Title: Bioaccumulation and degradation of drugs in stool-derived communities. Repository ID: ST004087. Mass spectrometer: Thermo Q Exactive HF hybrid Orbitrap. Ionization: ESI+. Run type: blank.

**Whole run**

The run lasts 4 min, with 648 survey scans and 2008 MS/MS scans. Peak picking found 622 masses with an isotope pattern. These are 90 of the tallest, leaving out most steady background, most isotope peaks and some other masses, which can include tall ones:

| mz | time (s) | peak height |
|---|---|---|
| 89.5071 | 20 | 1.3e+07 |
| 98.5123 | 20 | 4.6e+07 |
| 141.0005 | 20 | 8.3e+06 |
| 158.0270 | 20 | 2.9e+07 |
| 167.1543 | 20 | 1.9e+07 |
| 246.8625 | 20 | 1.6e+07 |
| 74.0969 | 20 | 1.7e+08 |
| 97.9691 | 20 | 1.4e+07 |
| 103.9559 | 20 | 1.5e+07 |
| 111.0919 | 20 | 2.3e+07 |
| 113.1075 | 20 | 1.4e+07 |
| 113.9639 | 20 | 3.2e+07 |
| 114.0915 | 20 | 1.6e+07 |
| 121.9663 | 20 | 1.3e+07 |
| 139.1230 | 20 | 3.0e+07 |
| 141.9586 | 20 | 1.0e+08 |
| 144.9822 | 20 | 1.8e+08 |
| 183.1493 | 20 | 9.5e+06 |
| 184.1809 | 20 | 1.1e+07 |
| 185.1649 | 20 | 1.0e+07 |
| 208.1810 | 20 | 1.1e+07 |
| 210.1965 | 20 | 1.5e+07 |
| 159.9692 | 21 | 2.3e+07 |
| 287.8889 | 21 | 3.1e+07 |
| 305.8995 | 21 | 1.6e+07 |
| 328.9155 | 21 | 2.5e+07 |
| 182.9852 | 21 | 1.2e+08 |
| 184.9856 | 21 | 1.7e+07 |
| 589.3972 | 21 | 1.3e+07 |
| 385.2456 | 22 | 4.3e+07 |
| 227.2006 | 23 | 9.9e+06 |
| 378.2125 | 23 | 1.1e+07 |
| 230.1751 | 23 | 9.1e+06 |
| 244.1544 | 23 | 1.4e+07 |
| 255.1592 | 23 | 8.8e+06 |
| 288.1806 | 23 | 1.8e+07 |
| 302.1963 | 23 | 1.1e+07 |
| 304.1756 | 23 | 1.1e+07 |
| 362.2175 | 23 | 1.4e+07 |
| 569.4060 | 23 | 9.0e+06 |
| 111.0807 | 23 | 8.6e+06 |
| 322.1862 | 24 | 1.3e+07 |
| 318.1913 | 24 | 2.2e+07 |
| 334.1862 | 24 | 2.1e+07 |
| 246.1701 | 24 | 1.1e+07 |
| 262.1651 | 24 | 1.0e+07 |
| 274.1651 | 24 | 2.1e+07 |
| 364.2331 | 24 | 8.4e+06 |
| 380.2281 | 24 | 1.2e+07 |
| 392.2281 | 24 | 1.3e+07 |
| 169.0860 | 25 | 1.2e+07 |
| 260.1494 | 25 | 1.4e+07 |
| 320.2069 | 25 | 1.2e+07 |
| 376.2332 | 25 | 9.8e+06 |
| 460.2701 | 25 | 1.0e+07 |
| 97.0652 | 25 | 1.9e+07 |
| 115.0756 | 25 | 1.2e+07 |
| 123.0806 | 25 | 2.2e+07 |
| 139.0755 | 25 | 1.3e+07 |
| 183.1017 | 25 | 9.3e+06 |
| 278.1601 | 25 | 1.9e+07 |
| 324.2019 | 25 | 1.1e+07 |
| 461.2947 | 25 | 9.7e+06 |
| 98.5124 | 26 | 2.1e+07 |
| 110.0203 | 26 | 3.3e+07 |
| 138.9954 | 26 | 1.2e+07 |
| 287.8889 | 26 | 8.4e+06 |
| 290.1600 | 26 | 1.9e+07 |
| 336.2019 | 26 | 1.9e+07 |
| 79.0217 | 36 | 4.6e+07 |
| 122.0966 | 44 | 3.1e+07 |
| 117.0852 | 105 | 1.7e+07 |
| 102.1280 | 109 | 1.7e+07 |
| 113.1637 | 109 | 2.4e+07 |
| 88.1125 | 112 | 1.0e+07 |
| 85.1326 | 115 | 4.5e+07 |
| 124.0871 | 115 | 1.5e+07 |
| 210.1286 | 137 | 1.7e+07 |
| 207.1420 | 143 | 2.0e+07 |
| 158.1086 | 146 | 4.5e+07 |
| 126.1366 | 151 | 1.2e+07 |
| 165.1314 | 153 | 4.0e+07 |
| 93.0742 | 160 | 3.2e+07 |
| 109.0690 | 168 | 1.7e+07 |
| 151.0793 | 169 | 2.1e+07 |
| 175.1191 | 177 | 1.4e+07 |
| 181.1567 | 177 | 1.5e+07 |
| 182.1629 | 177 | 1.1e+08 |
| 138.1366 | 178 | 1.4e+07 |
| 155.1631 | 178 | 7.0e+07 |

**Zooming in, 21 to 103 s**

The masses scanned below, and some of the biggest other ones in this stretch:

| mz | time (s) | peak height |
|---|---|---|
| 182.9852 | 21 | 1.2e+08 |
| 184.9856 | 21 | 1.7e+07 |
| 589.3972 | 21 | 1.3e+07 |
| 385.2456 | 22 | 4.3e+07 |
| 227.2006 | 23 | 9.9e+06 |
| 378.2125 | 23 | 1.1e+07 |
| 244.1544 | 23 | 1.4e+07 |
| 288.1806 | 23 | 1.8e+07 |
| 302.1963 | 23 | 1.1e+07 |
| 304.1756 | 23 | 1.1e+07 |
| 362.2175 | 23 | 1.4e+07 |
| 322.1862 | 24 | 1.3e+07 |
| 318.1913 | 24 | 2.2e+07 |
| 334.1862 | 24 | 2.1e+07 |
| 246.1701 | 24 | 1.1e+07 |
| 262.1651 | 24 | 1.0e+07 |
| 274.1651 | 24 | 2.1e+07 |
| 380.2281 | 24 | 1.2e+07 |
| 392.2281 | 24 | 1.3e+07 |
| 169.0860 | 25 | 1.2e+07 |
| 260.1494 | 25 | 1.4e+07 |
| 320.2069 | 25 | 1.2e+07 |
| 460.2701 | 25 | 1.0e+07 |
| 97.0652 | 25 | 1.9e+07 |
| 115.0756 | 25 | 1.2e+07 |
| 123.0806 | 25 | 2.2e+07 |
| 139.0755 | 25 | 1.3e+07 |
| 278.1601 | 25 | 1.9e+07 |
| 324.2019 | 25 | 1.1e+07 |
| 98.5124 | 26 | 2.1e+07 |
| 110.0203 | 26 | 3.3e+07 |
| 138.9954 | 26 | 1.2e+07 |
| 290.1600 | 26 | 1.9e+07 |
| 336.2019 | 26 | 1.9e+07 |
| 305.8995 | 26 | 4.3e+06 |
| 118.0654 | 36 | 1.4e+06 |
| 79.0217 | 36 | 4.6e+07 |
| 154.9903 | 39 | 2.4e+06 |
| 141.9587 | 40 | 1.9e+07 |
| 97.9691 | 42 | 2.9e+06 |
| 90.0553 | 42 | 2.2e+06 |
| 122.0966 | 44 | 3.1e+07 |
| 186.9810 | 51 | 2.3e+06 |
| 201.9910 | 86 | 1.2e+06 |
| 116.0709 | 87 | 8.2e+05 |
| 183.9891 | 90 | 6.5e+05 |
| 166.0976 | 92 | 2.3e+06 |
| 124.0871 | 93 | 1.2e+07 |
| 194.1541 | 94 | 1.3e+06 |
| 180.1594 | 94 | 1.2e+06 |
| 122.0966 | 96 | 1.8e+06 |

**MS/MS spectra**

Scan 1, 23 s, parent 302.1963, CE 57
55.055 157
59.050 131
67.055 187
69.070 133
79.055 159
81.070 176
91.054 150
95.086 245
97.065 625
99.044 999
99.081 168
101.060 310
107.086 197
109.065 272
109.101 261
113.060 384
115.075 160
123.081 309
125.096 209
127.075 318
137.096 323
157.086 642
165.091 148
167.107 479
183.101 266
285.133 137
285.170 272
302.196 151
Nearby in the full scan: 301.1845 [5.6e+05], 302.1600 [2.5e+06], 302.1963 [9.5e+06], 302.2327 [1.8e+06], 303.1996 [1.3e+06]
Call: C15H28NO5+; most likely C15H24O5 as [M+NH4]+. No structure assigned.
Peaks: 302.196 C15H28NO5+ (precursor) | 183.101 C10H15O3+ loss of C5H13NO2 | 167.107 C10H15O2+ loss of C5H13NO3 | 165.091 C10H13O2+ | 157.086 C8H13O3+ loss of C7H15NO2 | 137.096 C9H13O+ loss of C6H15NO4 | 127.075 C7H11O2+ loss of C8H17NO3 | 125.096 C8H13O+ loss of C7H15NO4 | 123.081 C8H11O+ loss of C7H17NO4 | 115.075 C6H11O2+ loss of C9H17NO3 | 113.060 C6H9O2+ loss of C9H19NO3 | 109.101 C8H13+ loss of C7H15NO5 | 109.065 C7H9O+ loss of C8H19NO4 | 107.086 C8H11+ loss of C7H17NO5 | 101.060 C5H9O2+ | 99.081 C6H11O+ | 99.044 C5H7O2+ | 97.065 C6H9O+ | 95.086 C7H11+ | 91.054 C7H7+ | 81.070 C6H9+ | 79.055 C6H7+ | 69.070 C5H9+ | 67.055 C5H7+ | 59.050 C3H7O+ | 55.055 C4H7+

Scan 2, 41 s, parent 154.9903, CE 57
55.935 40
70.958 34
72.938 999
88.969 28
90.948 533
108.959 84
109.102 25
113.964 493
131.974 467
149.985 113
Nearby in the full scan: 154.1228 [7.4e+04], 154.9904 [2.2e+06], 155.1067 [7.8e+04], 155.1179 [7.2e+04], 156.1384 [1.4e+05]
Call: Reads as inorganic or metal-containing ion.

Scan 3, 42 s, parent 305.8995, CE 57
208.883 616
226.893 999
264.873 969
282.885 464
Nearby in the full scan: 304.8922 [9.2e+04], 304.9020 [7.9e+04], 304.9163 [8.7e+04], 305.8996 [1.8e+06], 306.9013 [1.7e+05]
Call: Reads as inorganic or metal-containing ion.

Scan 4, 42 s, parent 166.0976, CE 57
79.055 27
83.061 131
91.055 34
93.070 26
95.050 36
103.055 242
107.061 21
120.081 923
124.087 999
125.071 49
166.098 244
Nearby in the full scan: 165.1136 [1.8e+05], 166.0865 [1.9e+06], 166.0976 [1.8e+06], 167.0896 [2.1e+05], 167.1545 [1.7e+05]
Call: C8H12N3O+; most likely C8H11N3O as [M+H]+. No structure assigned. The spectrum may be mixed.

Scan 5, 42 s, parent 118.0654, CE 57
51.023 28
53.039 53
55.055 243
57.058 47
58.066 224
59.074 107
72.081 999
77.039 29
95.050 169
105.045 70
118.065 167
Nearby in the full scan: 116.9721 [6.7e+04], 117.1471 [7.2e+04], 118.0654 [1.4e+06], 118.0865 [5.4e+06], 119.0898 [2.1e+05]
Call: The ion is C8H8N+. Much of the strong signal is not assigned to this ion. The spectrum may be mixed.

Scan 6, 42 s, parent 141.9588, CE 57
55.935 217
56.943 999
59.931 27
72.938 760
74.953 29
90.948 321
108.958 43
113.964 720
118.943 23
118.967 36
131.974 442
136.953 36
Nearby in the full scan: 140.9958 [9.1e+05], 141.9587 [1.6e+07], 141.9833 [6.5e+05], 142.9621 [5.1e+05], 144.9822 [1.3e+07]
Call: Reads as inorganic or metal-containing ion.

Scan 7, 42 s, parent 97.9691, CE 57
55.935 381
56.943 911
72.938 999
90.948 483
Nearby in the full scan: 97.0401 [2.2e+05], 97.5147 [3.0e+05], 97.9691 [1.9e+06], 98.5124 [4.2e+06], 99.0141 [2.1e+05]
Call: Reads as inorganic or metal-containing ion.

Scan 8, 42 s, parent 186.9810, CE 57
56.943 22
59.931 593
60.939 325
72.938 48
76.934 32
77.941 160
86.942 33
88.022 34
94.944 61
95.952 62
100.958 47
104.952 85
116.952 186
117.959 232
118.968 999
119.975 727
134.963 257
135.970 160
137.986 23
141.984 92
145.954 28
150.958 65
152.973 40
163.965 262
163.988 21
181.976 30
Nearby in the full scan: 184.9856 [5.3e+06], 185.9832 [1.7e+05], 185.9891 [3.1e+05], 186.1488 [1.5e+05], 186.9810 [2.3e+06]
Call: Reads as inorganic or metal-containing ion.

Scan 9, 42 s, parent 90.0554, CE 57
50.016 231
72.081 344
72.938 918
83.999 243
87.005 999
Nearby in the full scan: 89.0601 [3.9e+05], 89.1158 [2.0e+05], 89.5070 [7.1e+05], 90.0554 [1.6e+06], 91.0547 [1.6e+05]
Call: Tentative composition C3H8NO2+. Much of the strong signal is not assigned to this ion.

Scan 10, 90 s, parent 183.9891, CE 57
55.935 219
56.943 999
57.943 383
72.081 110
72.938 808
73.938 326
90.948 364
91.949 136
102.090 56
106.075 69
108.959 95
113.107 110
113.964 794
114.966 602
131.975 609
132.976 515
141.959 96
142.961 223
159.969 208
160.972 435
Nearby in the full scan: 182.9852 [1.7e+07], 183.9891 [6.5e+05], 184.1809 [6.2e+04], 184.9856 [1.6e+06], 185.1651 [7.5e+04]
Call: Reads as inorganic or metal-containing ion.

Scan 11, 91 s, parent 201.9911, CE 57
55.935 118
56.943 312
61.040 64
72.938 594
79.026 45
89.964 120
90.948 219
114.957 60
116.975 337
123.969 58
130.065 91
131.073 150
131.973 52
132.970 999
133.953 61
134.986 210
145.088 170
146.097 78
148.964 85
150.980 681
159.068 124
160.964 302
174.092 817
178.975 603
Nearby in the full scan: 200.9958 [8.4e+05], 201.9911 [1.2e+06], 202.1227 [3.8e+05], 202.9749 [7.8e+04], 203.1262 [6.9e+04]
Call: Reads as inorganic or metal-containing ion.

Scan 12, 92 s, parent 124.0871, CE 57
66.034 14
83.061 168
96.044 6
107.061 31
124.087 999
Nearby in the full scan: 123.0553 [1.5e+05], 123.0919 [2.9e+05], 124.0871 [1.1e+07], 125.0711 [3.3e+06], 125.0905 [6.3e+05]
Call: The ion is C6H10N3+.
Peaks: 124.087 C6H10N3+ (precursor) | 107.061 C6H7N2+ loss of NH3 | 83.061 C4H7N2+ loss of C2H3N | 66.034 C4H4N+ loss of C2H6N2

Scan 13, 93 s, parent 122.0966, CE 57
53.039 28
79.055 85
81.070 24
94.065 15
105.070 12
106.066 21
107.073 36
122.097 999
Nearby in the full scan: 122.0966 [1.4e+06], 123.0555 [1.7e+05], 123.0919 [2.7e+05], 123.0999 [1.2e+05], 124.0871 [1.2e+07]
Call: C8H12N+; most likely C8H11N as [M+H]+. No structure assigned. Likely class: Pyridines and derivatives.
Peaks: 122.097 C8H12N+ (precursor) | 107.073 C7H9N+• | 106.066 C7H8N+ loss of CH4 | 105.070 C8H9+ loss of NH3 | 94.065 C6H8N+ loss of C2H4 | 81.070 C6H9+ loss of C2H3N | 79.055 C6H7+ loss of C2H5N | 53.039 C4H5+ loss of C4H7N
Ranked candidates for C8H11N [M+H]+: 2,4,6-Trimethylpyridine, Cc1cc(C)nc(C)c1 0.48 | 2,3,6-trimethylpyridine, Cc1ccc(C)c(C)n1 0.06 | other 0.46

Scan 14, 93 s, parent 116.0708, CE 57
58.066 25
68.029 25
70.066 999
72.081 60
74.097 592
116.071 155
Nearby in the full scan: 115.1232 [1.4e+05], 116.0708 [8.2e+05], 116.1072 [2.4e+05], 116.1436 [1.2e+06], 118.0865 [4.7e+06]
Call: Proline, O=C(O)C1CCCN1; C5H9NO2, [M+H]+. No standard was run.
Peaks: 116.071 C5H10NO2+ (precursor) | 72.081 C4H10N+ loss of CO2 | 70.066 C4H8N+ pyrrolinium (proline/pyrrolidine immonium)
Ranked candidates for C5H9NO2 [M+H]+: Proline, O=C(O)C1CCCN1 0.91 | other 0.09

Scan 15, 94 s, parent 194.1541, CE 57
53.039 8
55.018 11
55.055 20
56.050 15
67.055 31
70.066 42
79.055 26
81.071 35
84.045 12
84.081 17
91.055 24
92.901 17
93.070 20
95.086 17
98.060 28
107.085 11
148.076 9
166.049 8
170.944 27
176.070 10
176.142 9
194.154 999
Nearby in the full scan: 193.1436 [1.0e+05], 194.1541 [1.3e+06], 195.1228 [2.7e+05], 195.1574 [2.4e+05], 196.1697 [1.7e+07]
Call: C12H20NO+; most likely C12H19NO as [M+H]+. No structure assigned.
Peaks: 194.154 C12H20NO+ (precursor) | 107.085 C8H11+ loss of C4H9NO | 98.060 C5H8NO+ loss of C7H12 | 95.086 C7H11+ loss of C5H9NO | 93.070 C7H9+ loss of C5H11NO | 91.055 C7H7+ loss of C5H13NO | 84.081 C5H10N+ loss of C7H10O | 84.045 C4H6NO+ loss of C8H14 | 81.071 C6H9+ loss of C6H11NO | 79.055 C6H7+ loss of C6H13NO | 70.066 C4H8N+ loss of C8H12O | 67.055 C5H7+ loss of C7H13NO | 56.050 C3H6N+ loss of C9H14O | 55.055 C4H7+ loss of C8H13NO | 55.018 C3H3O+ loss of C9H17N | 53.039 C4H5+ loss of C8H15NO
Ranked candidates for C12H19NO [M+H]+: 1-azatricyclo[7.3.1.05,13]tridecan-2-one, O=C1CCC2CCCC3CCCN1C32 0.15 | 4-methyl-9-azatricyclo[7.3.0.03,5]dodecan-8-one, CC1C2CCC(=O)N3CCCC3CC12 0.06 | C=CCC1CCCC(=O)N2CCCC12 0.05 | other 0.74

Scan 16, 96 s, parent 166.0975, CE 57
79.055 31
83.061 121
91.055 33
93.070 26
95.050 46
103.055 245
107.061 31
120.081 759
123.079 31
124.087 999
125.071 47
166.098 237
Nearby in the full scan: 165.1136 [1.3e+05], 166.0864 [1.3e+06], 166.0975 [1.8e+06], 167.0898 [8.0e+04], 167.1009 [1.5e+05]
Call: C8H12N3O+; most likely C8H11N3O as [M+H]+. No structure assigned.
Peaks: 166.098 C8H12N3O+ (precursor) | 125.071 C6H9N2O+ loss of C2H3N | 124.087 C6H10N3+ loss of C2H2O | 95.050 C6H7O+ loss of C2H5N3 | 83.061 C4H7N2+ loss of C4H5NO
Ranked candidates for C8H11N3O [M+H]+: N-(4,6-dimethylpyrimidin-2-yl)acetamide, CC(=O)Nc1nc(C)cc(C)n1 0.10 | other 0.90

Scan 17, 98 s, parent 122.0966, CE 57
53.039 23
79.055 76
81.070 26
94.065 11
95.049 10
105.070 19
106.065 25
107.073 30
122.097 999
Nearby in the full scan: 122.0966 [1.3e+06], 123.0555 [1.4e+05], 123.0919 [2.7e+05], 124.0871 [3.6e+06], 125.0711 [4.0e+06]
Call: The ion is C8H12N+. Likely class: Pyridines and derivatives.
Peaks: 122.097 C8H12N+ (precursor) | 107.073 C7H9N+• | 106.065 C7H8N+ loss of CH4 | 105.070 C8H9+ loss of NH3 | 94.065 C6H8N+ loss of C2H4 | 81.070 C6H9+ loss of C2H3N | 79.055 C6H7+ loss of C2H5N | 53.039 C4H5+ loss of C4H7N

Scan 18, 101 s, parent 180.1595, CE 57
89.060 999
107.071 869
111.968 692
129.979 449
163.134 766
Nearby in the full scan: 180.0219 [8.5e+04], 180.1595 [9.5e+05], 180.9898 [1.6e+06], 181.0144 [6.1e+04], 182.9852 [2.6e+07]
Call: The ion is C8H22NO3+.
Peaks: 163.134 C8H19O3+ loss of NH3 | 107.071 C4H11O3+ loss of C4H11N | 89.060 C4H9O2+

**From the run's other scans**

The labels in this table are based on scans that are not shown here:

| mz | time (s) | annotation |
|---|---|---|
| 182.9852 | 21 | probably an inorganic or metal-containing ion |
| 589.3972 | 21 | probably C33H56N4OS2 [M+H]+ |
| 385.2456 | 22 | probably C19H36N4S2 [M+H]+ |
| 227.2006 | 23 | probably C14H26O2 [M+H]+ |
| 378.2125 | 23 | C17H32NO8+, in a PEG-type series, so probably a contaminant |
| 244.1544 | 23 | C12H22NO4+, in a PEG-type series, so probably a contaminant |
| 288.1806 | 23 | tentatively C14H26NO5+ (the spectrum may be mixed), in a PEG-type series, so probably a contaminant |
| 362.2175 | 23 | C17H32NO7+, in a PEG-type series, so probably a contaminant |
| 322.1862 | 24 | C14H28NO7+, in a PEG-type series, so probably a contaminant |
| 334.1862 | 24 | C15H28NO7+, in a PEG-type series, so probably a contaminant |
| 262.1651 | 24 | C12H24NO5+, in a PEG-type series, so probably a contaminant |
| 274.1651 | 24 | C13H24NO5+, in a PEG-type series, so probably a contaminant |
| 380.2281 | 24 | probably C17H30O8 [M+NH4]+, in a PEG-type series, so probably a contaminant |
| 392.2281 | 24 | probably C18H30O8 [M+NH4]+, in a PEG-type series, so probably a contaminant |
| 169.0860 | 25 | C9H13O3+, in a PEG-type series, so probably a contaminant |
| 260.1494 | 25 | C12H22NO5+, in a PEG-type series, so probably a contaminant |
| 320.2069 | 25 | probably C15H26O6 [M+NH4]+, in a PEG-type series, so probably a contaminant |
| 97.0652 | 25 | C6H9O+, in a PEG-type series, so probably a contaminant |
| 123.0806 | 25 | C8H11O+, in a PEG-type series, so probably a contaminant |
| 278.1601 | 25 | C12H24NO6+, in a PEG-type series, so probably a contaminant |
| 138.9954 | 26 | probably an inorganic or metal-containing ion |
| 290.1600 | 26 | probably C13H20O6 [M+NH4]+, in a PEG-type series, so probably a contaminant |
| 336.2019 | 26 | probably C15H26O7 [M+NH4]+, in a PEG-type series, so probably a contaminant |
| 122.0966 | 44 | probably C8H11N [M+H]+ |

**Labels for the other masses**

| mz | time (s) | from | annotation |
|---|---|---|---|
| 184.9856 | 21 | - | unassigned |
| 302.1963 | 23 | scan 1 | probably C15H24O5 [M+NH4]+, in a PEG-type series, so probably a contaminant |
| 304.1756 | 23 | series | likely a PEG-type polymer or detergent, one of a series with steps of C2H4O |
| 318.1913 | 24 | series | likely a PEG-type polymer or detergent, one of a series with steps of C2H4O |
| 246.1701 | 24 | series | likely a PEG-type polymer or detergent, one of a series with steps of C2H4O |
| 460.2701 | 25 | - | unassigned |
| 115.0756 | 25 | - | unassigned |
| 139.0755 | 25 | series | likely a PEG-type polymer or detergent, one of a series with steps of C2H4O |
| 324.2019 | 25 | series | likely a PEG-type polymer or detergent, one of a series with steps of C2H4O |
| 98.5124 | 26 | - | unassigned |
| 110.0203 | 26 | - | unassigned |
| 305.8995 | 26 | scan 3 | probably an inorganic or metal-containing ion |
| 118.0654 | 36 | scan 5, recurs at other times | probably C8H8N+ (the spectrum may be mixed) (perhaps background, or a peak's tail) |
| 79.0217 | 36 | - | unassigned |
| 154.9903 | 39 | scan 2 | probably an inorganic or metal-containing ion |
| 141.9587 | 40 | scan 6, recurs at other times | probably an inorganic or metal-containing ion (perhaps background, or a peak's tail) |
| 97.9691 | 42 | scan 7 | probably an inorganic or metal-containing ion |
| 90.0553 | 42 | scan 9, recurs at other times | tentatively C3H8NO2+ (the spectrum may be mixed) (perhaps background, or a peak's tail) |
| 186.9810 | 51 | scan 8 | probably an inorganic or metal-containing ion |
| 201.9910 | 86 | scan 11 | probably an inorganic or metal-containing ion |
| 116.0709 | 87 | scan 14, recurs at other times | Proline, C5H9NO2 [M+H]+ (perhaps background, or a peak's tail) |
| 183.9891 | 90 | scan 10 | probably an inorganic or metal-containing ion |
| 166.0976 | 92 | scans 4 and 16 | probably C8H11N3O [M+H]+ (the spectrum may be mixed) |
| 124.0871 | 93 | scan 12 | C6H10N3+ |
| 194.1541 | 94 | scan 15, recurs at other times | probably C12H19NO [M+H]+ (perhaps background, or a peak's tail) |
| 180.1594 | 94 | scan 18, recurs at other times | C8H22NO3+ (perhaps background, or a peak's tail) |
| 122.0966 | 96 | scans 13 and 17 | probably C8H11N [M+H]+ |